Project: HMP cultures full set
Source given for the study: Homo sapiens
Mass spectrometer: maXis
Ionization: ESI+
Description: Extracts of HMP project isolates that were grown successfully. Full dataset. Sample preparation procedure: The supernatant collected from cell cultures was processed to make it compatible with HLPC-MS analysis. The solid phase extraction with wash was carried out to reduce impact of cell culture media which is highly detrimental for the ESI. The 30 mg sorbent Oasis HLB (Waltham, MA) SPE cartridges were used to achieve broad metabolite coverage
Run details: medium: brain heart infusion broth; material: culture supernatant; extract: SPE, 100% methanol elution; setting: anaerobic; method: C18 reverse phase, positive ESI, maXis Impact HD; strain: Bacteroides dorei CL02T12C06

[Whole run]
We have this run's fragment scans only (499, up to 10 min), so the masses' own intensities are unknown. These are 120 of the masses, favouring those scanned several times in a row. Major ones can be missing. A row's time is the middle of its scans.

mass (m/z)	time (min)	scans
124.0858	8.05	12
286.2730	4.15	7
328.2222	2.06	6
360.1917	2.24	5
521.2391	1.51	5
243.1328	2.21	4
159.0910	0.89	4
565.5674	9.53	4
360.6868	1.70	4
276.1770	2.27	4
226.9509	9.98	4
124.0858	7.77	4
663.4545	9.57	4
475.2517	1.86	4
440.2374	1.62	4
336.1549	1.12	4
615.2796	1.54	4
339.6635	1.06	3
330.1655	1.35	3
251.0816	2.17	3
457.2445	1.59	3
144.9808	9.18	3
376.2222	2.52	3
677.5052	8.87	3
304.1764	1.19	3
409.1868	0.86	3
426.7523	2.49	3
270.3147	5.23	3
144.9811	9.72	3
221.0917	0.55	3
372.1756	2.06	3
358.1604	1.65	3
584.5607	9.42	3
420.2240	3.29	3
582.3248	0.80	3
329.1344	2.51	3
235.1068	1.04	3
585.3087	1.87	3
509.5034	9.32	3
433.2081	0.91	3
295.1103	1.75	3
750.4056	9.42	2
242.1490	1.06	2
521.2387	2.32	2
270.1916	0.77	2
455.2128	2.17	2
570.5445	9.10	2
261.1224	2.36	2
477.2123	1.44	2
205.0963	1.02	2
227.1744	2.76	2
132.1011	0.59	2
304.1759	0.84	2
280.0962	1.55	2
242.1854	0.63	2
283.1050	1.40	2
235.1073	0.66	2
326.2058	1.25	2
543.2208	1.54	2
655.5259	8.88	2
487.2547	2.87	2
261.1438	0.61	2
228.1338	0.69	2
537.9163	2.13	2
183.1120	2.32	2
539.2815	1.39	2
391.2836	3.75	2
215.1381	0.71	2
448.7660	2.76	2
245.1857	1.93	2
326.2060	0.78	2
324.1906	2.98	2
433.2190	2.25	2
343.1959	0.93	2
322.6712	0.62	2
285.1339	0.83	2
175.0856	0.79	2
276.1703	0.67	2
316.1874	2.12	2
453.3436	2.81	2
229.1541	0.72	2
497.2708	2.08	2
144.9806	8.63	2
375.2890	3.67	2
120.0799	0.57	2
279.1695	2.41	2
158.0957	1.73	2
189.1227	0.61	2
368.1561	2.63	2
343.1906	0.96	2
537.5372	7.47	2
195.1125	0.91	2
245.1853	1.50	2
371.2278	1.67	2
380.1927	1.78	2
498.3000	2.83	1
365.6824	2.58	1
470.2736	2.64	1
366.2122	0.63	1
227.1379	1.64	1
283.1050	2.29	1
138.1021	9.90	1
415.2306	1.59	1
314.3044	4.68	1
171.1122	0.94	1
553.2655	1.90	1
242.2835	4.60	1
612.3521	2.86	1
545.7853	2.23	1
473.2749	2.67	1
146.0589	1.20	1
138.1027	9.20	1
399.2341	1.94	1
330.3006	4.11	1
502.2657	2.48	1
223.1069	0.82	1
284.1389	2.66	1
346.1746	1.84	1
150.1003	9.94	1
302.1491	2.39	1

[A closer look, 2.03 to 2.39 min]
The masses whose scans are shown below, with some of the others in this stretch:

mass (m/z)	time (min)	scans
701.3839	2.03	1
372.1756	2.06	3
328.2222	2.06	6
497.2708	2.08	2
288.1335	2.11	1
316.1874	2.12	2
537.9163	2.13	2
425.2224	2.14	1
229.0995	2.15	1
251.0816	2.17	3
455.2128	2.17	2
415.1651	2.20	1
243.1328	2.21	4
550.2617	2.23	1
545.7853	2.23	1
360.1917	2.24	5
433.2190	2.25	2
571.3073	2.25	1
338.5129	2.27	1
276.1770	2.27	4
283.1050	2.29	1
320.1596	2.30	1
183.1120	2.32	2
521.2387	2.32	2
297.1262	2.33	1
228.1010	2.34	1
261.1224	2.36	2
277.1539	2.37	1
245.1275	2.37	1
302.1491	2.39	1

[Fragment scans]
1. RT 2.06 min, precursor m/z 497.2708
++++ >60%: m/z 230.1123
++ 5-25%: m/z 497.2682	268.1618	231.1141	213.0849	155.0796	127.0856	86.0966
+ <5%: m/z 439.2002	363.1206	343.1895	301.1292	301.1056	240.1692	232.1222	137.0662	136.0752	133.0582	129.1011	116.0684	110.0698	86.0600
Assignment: [M+H]+ of C22H36N6O7; a weak lead is CCC(C)C(NC(=O)C1CCCN1C(=O)CN)C(=O)N1CCCC1C(=O)NC(CC(N)=O)C(=O)O or something close to it. (p = 0.52).
Peaks: 86.0966 = C5H12N+; 127.0856 = C6H11N2O+; 155.0796 = C5H9N5O+•; 230.1123 = C9H16N3O4+; 240.1692 = C12H22N3O2+; 268.1618 = C8H22N5O5+; 497.2682 = C22H37N6O7+ (precursor)

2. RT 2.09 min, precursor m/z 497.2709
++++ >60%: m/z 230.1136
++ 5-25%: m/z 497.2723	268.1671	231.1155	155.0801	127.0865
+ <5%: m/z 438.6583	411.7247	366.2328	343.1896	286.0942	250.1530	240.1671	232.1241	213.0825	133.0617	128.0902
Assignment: [M+H]+ of C22H36N6O7; a weak lead is CCC(C)C(NC(=O)C1CCCN1C(=O)CN)C(=O)N1CCCC1C(=O)NC(CC(N)=O)C(=O)O or something close to it. (p = 0.52). Likely class: Polypeptides.
Peaks: 127.0865 = C6H11N2O+; 155.0801 = C7H11N2O2+; 230.1136 = C9H16N3O4+; 497.2723 = C22H37N6O7+ (precursor)

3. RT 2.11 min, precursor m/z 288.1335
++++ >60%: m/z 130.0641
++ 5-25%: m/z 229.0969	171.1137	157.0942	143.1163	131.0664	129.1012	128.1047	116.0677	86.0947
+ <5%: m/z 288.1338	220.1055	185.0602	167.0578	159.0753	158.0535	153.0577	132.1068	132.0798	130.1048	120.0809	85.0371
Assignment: Tentative composition C15H18N3O3+. (p = 0.58).
Peaks: 120.0809 = C8H10N+; 129.1012 = C6H13N2O+; 130.0641 = C9H8N+; 159.0753 = C6H11N2O3+; 185.0602 = C12H9O2+; 229.0969 = C13H13N2O2+ (C2H5NO lost); 288.1338 = C15H18N3O3+ (precursor)

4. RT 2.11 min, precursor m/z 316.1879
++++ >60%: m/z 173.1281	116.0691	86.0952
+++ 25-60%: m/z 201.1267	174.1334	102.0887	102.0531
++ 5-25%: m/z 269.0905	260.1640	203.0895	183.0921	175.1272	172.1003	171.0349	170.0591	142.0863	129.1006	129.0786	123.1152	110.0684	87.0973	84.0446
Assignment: Tentative composition C14H26N3O5+. A better scan would help confirm this. (p = 0.74).
Peaks: 84.0446 = C4H6NO+; 86.0952 = C5H12N+; 116.0691 = C5H10NO2+; 129.1006 = C6H13N2O+; 142.0863 = C7H12NO2+; 170.0591 = C11H8NO+; 172.1003 = C11H12N2+•; 173.1281 = C8H17N2O2+; 183.0921 = C12H11N2+; 201.1267 = C12H15N3+•
Structure candidates for C14H25N3O5 [M+H]+, most likely first: Ser-Ile-Pro, CCC(C)C(NC(=O)C(N)CO)C(=O)N1CCCC1C(=O)O, p=4%; Ser-Leu-Pro, CC(C)CC(NC(=O)C(N)CO)C(=O)N1CCCC1C(=O)O, p=4%; Leu-Ser-Pro, CC(C)CC(N)C(=O)NC(CO)C(=O)N1CCCC1C(=O)O, p=3%; not listed, p=89%

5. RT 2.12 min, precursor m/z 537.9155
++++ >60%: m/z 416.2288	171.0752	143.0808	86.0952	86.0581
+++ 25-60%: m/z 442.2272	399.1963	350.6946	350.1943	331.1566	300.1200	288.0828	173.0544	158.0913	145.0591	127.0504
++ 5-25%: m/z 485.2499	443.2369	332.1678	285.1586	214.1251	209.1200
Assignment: Small ions: 173.0544 C6H9N2O4+, 145.0591 C5H9N2O3+, 143.0808 C6H11N2O2+, 86.0952 C5H12N+.

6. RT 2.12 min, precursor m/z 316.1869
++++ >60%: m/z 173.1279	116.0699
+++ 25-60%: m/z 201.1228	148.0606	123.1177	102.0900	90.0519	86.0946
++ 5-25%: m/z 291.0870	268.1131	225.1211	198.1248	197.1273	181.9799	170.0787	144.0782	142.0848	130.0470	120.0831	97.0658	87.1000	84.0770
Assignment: Tentative composition C14H26N3O5+. (p = 0.58).
Peaks: 102.0900 = C5H12NO+; 116.0699 = C5H10NO2+; 123.1177 = C9H15+; 142.0848 = C7H12NO2+; 148.0606 = C5H10NO4+; 173.1279 = C8H17N2O2+; 197.1273 = C10H17N2O2+; 201.1228 = C9H17N2O3+; 225.1211 = C11H17N2O3+ (C3H9NO2 lost)
Structure candidates for C14H25N3O5 [M+H]+, most likely first: Thr-Val-Pro, CC(C)C(NC(=O)C(N)C(C)O)C(=O)N1CCCC1C(=O)O, p=15%; Ser-Ile-Pro, CCC(C)C(NC(=O)C(N)CO)C(=O)N1CCCC1C(=O)O, p=9%; Leu-Ser-Pro, CC(C)CC(N)C(=O)NC(CO)C(=O)N1CCCC1C(=O)O, p=9%; Ser-Leu-Pro, CC(C)CC(NC(=O)C(N)CO)C(=O)N1CCCC1C(=O)O, p=8%; not listed, p=59%

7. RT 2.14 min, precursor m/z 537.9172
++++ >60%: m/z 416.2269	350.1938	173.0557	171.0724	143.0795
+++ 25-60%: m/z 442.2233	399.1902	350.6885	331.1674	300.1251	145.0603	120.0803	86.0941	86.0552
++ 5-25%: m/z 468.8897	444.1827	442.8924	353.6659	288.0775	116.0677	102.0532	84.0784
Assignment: Small ions: 120.0803 C8H10N+.

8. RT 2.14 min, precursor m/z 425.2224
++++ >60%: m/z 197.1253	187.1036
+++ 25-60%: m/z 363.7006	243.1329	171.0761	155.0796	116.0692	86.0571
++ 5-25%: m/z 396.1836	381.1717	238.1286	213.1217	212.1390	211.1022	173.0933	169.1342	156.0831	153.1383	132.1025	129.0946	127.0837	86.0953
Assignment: Small ions: 169.1342 C9H17N2O+, 153.1383 C9H17N2+, 132.1025 C6H14NO2+, 116.0692 C5H10NO2+, 86.0953 C5H12N+.

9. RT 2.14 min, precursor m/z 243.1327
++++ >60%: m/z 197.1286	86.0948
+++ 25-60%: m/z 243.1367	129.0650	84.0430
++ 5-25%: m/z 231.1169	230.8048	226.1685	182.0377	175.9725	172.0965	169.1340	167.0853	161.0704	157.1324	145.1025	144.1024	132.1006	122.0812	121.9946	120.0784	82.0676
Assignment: Ion C11H19N2O4+, likely [M+H]+ of C11H18N2O4; structure open. (p = 0.78).
Peaks: 84.0430 = C4H6NO+; 122.0812 = C4H12NO3+; 129.0650 = C5H9N2O2+; 132.1006 = C6H14NO2+; 144.1024 = C7H14NO2+ (C4H5NO2 lost); 157.1324 = C8H17N2O+ (C3H2O3 lost); 161.0704 = C9H9N2O+; 169.1340 = C9H17N2O+ (C2H2O3 lost); 172.0965 = C8H14NO3+ (C3H5NO lost); 197.1286 = C10H17N2O2+ (CH2O2 lost)
Structure candidates for C11H18N2O4 [M+H]+, most likely first: 3-(5-butan-2-yl-3,6-dioxopiperazin-2-yl)propanoic acid, CCC(C)C1NC(=O)C(CCC(=O)O)NC1=O, p=7%; PyroglutamylIsoleucine, CCC(C)C(NC(=O)C1CCC(=O)N1)C(=O)O, p=6%; Pyroglutamylleucine, CC(C)CC(NC(=O)C1CCC(=O)N1)C(=O)O, p=5%; not listed, p=82%

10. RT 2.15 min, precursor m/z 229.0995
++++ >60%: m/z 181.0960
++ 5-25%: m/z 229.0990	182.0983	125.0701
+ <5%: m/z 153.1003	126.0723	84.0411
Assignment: [M+H]+ of C10H16N2O2S; a weak lead is cyclo(methionylpropyl), CSCCC1NC(=O)C2CCCN2C1=O or something close to it. (p = 0.60).
Peaks: 125.0701 = C6H9N2O+; 181.0960 = C9H13N2O2+ (CH4S lost); 229.0990 = C10H17N2O2S+ (precursor)

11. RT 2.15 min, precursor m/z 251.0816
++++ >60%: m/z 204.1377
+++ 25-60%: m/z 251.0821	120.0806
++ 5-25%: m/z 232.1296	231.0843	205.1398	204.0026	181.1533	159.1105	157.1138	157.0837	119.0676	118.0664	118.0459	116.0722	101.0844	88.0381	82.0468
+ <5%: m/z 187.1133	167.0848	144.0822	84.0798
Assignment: Elutes with scan 10, and together they fit one molecule, C10H16N2O2S, as [M+H]+ there and [M+Na]+ here. Without that clue: Small ions: 88.0381 C3H6NO2+.

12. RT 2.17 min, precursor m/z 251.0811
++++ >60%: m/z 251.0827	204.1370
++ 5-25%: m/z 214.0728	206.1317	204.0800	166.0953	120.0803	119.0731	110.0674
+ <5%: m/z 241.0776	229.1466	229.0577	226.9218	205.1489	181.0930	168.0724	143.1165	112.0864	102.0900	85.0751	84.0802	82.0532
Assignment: Comes out with scan 10, and together they fit one molecule, C10H16N2O2S, as [M+H]+ there and [M+Na]+ here. That would make the ion C10H16N2NaO2S+.

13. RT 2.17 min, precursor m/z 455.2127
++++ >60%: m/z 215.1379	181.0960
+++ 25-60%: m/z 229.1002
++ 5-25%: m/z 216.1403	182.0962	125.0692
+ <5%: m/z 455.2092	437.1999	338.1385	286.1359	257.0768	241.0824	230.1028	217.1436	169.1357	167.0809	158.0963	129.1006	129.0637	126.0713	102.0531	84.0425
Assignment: Ion C20H31N4O8+, likely [M+H]+ of C20H30N4O8; structure open. (p = 0.84).
Peaks: 181.0960 = C9H13N2O2+; 182.0962 = C13H12N+; 215.1379 = C10H19N2O3+; 229.1002 = C18H13+; 455.2092 = C20H31N4O8+ (precursor)
Structure candidates for C20H30N4O8 [M+H]+, most likely first: CC(C)C(NC(=O)C1CCCN1C(=O)C(CCC(=O)O)NC(=O)C1CCC(=O)N1)C(=O)O (in silico), p=21%; not listed, p=79%

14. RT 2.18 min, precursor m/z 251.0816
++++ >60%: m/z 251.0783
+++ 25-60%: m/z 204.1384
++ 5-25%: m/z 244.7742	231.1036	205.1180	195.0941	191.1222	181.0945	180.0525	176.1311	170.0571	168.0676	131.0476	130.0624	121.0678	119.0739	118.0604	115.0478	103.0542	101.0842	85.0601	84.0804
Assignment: Appears at about the same time as scan 10, and together they fit one molecule, C10H16N2O2S, as [M+H]+ there and [M+Na]+ here. From this scan alone: Small ions: 103.0542 C8H7+, 84.0804 C5H10N+.

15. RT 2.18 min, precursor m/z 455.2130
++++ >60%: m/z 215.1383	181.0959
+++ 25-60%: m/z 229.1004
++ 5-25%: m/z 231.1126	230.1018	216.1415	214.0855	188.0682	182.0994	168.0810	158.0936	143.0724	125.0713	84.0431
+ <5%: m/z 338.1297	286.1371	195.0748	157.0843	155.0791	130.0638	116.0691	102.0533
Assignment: Ion C20H31N4O8+, likely [M+H]+ of C20H30N4O8; structure open. (p = 0.81).
Peaks: 125.0713 = C6H9N2O+; 130.0638 = C9H8N+; 168.0810 = C12H10N+; 181.0959 = C9H13N2O2+; 195.0748 = C9H11N2O3+; 214.0855 = C13H12NO2+; 215.1383 = C10H19N2O3+; 229.1004 = C18H13+; 231.1126 = C13H15N2O2+
Structure candidates for C20H30N4O8 [M+H]+, most likely first: CC(C)C(NC(=O)C1CCCN1C(=O)C(CCC(=O)O)NC(=O)C1CCC(=O)N1)C(=O)O (in silico), p=21%; not listed, p=79%

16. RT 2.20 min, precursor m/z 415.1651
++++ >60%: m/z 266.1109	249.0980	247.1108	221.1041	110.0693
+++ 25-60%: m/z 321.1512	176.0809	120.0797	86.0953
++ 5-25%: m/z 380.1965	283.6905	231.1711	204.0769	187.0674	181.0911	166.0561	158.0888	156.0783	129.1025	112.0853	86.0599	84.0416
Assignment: Ion C17H27N4O6S+, likely [M+H]+ of C17H26N4O6S; structure open. A better scan would help confirm this. (p = 0.85).
Peaks: 86.0599 = C4H8NO+; 86.0953 = C5H12N+; 120.0797 = C8H10N+; 129.1025 = C6H13N2O+; 166.0561 = C8H10N2S+•; 176.0809 = C9H10N3O+; 181.0911 = C10H15NS+•; 204.0769 = C10H10N3O2+; 231.1711 = C11H23N2O3+; 247.1108 = C10H19N2O3S+; 249.0980 = C11H13N4O3+; 266.1109 = C12H16N3O4+; 321.1512 = C16H23N3O2S+•
Structure candidates for C17H26N4O6S [M+H]+, most likely first: CSCCC(NC(=O)C1CCCN1C(=O)CNC(=O)C1CCC(=O)N1)C(=O)O (in silico), p=11%; not listed, p=89%

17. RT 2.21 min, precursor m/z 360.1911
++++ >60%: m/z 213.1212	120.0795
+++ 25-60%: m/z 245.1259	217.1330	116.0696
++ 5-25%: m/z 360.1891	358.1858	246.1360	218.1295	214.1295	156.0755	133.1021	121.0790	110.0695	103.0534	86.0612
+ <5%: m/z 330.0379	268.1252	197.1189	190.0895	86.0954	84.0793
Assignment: Likely Phe-Pro-Pro, NC(Cc1ccccc1)C(=O)N1CCCC1C(=O)N1CCCC1C(=O)O or a close isomer (C19H25N3O4, [M+H]+). (p = 0.72). Likely class: Polypeptides.
Peaks: 84.0793 = C5H10N+; 86.0954 = C5H12N+; 103.0534 = C8H7+; 116.0696 = C5H10NO2+; 120.0795 = C8H10N+; 156.0755 = C6H10N3O2+; 213.1212 = C10H17N2O3+; 217.1330 = C13H17N2O+; 245.1259 = C14H17N2O2+

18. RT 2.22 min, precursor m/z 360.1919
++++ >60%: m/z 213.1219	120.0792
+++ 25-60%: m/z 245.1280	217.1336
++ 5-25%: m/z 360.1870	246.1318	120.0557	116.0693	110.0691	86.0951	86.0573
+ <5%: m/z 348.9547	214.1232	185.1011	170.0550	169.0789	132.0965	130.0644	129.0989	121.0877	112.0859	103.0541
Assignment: Likely Phe-Pro-Pro, NC(Cc1ccccc1)C(=O)N1CCCC1C(=O)N1CCCC1C(=O)O or a close isomer (C19H25N3O4, [M+H]+). (p = 0.73).
Peaks: 86.0951 = C5H12N+; 116.0693 = C5H10NO2+; 120.0557 = C6H6N3+; 120.0792 = C8H10N+; 130.0644 = C9H8N+; 213.1219 = C10H17N2O3+; 217.1336 = C13H17N2O+; 245.1280 = C14H17N2O2+; 360.1870 = C19H26N3O4+ (precursor)

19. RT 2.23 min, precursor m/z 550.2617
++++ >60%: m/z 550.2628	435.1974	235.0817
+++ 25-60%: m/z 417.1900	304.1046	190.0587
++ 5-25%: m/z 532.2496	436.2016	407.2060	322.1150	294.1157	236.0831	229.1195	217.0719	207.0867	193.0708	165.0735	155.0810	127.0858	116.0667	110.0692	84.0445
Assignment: Losses from the precursor: H2O to 532.2496. Small ions: 84.0445 C4H6NO+.

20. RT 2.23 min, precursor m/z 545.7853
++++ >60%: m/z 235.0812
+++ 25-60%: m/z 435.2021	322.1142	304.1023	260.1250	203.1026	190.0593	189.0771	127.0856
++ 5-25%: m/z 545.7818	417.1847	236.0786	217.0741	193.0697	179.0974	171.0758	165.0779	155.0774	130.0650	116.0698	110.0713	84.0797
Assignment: Small ions: 130.0650 C9H8N+, 116.0698 C5H10NO2+, 84.0797 C5H10N+.

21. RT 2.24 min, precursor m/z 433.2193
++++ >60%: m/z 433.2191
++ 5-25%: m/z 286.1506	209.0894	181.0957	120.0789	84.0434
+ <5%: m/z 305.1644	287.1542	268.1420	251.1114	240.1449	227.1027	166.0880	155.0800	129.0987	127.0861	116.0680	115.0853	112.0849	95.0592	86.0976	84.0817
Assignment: Ion C20H29N6O5+, likely [M+H]+ of C20H28N6O5; structure open. (p = 0.91). Likely class: Polypeptides. A better scan would help confirm this.
Peaks: 84.0434 = C4H6NO+; 84.0817 = C5H10N+; 95.0592 = C5H7N2+; 115.0853 = C5H11N2O+; 127.0861 = C6H11N2O+; 181.0957 = C9H13N2O2+; 209.0894 = C8H11N5O2+•; 240.1449 = C10H18N5O2+; 251.1114 = C11H15N4O3+; 286.1506 = C11H20N5O4+; 305.1644 = C18H19N5+•; 433.2191 = C20H29N6O5+ (precursor)
Structure candidates, most likely first: N=C(N)NCCCC(NC(=O)C1CCC(=O)N1)C(=O)NC(Cc1ccccc1)C(=O)O as [M+H]+ (in silico), p=12%; Glu-Arg-Phe, NC(N)=NCCCC(NC(=O)C(N)CCC(=O)O)C(=O)NC(Cc1ccccc1)C(=O)O as [M+H-H2O]+, p=4%; not listed, p=84%

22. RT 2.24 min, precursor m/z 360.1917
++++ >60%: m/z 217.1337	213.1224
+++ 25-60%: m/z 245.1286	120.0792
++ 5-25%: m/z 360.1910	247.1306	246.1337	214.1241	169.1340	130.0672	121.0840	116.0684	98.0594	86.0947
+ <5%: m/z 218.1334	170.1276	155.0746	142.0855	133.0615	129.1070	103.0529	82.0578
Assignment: Likely Phe-Pro-Pro, NC(Cc1ccccc1)C(=O)N1CCCC1C(=O)N1CCCC1C(=O)O or a close isomer (C19H25N3O4, [M+H]+). (p = 0.73).
Peaks: 98.0594 = C5H8NO+; 120.0792 = C8H10N+; 169.1340 = C9H17N2O+; 213.1224 = C10H17N2O3+; 217.1337 = C13H17N2O+; 245.1286 = C14H17N2O2+; 360.1910 = C19H26N3O4+ (precursor)

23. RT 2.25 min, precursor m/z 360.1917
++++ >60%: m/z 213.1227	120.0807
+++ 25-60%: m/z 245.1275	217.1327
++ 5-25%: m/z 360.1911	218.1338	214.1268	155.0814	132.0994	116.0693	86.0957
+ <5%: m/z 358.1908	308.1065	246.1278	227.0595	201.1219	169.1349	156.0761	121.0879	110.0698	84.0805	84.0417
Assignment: Likely Phe-Pro-Pro, NC(Cc1ccccc1)C(=O)N1CCCC1C(=O)N1CCCC1C(=O)O or a close isomer (C19H25N3O4, [M+H]+). (p = 0.73).
Peaks: 84.0805 = C5H10N+; 86.0957 = C5H12N+; 110.0698 = C5H8N3+; 116.0693 = C5H10NO2+; 120.0807 = C8H10N+; 155.0814 = C7H11N2O2+; 213.1227 = C10H17N2O3+; 217.1327 = C13H17N2O+; 245.1275 = C14H17N2O2+; 246.1278 = C18H16N+; 360.1911 = C19H26N3O4+ (precursor)

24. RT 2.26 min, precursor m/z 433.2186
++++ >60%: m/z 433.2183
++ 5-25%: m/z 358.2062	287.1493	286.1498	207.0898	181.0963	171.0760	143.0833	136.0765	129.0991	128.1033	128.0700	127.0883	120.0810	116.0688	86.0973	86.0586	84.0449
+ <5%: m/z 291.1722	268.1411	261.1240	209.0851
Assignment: Ion C20H29N6O5+, likely [M+H]+ of C20H28N6O5; structure open. A better scan would help confirm this. (p = 0.88).
Peaks: 84.0449 = C4H6NO+; 86.0973 = C5H12N+; 120.0810 = C8H10N+; 128.0700 = C6H10NO2+; 136.0765 = C8H10NO+; 171.0760 = C7H11N2O3+; 181.0963 = C9H13N2O2+; 207.0898 = C14H11N2+; 261.1240 = C14H17N2O3+; 286.1498 = C11H20N5O4+; 287.1493 = C15H19N4O2+; 291.1722 = C19H21N3+•; 433.2183 = C20H29N6O5+ (precursor)
Structure candidates, most likely first: N=C(N)NCCCC(NC(=O)C1CCC(=O)N1)C(=O)NC(Cc1ccccc1)C(=O)O as [M+H]+ (in silico), p=11%; Glu-Arg-Phe, NC(N)=NCCCC(NC(=O)C(N)CCC(=O)O)C(=O)NC(Cc1ccccc1)C(=O)O as [M+H-H2O]+, p=3%; not listed, p=86%

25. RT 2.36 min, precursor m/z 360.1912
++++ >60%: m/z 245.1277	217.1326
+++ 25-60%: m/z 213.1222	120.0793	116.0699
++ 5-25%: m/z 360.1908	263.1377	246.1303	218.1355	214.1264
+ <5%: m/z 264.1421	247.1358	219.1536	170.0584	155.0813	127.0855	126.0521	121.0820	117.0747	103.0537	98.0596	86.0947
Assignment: Likely Phe-Pro-Pro, NC(Cc1ccccc1)C(=O)N1CCCC1C(=O)N1CCCC1C(=O)O or a close isomer (C19H25N3O4, [M+H]+). (p = 0.73).
Peaks: 116.0699 = C5H10NO2+; 120.0793 = C8H10N+; 213.1222 = C10H17N2O3+; 217.1326 = C13H17N2O+; 245.1277 = C14H17N2O2+; 263.1377 = C14H19N2O3+ (C5H7NO lost); 360.1908 = C19H26N3O4+ (precursor)

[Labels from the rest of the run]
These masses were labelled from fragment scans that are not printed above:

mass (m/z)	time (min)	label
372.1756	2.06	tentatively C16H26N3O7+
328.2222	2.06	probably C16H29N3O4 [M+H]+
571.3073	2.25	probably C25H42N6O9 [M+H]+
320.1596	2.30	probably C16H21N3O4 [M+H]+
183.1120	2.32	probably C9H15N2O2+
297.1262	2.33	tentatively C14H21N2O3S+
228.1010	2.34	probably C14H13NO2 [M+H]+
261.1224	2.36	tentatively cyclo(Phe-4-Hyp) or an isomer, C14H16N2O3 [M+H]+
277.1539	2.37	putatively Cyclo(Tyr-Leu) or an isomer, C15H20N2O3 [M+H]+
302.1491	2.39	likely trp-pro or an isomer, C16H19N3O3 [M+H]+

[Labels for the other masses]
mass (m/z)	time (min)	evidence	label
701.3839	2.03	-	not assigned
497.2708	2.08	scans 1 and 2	tentatively CCC(C)C(NC(=O)C1CCCN1C(=O)CN)C(=O)N1CCCC1C(=O)NC(CC(N)=O)C(=O)O or an isomer, C22H36N6O7 [M+H]+
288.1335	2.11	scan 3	tentatively C15H18N3O3+
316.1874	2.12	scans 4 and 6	tentatively C14H26N3O5+
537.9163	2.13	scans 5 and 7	not assigned
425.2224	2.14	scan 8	not assigned
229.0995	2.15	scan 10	tentatively cyclo(methionylpropyl) or an isomer, C10H16N2O2S [M+H]+
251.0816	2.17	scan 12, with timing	probably [M+Na]+ of the molecule that gives 229.0995 (tentatively cyclo(methionylpropyl) or an isomer)
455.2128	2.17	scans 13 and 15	probably C20H30N4O8 [M+H]+
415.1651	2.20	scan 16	probably C17H26N4O6S [M+H]+
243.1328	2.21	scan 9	probably C11H18N2O4 [M+H]+
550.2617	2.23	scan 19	not assigned
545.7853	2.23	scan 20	not assigned
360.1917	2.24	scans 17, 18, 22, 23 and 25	likely Phe-Pro-Pro or an isomer, C19H25N3O4 [M+H]+
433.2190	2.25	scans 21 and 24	probably C20H28N6O5 [M+H]+
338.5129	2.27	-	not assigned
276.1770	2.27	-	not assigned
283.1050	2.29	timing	probably [M+Na]+ of the molecule that gives 261.1224 (tentatively cyclo(Phe-4-Hyp) or an isomer)
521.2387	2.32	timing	probably [2M+H]+ of the molecule that gives 261.1224 (tentatively cyclo(Phe-4-Hyp) or an isomer)
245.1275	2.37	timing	probably [M+NH4]+ of the molecule that gives 228.1010 (C14H13NO2)

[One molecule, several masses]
- At 2.15 min, 2 masses probably come from one molecule, tentatively cyclo(methionylpropyl) or an isomer (C10H16N2O2S): 229.0995 [M+H]+ and 251.0816 [M+Na]+.
- At 2.34 min, 2 masses probably come from one molecule, C14H13NO2: 228.1010 [M+H]+ and 245.1275 [M+NH4]+.
- At 2.36 min, 3 masses probably come from one molecule, tentatively cyclo(Phe-4-Hyp) or an isomer (C14H16N2O3): 261.1224 [M+H]+, 283.1050 [M+Na]+ and 521.2387 [2M+H]+.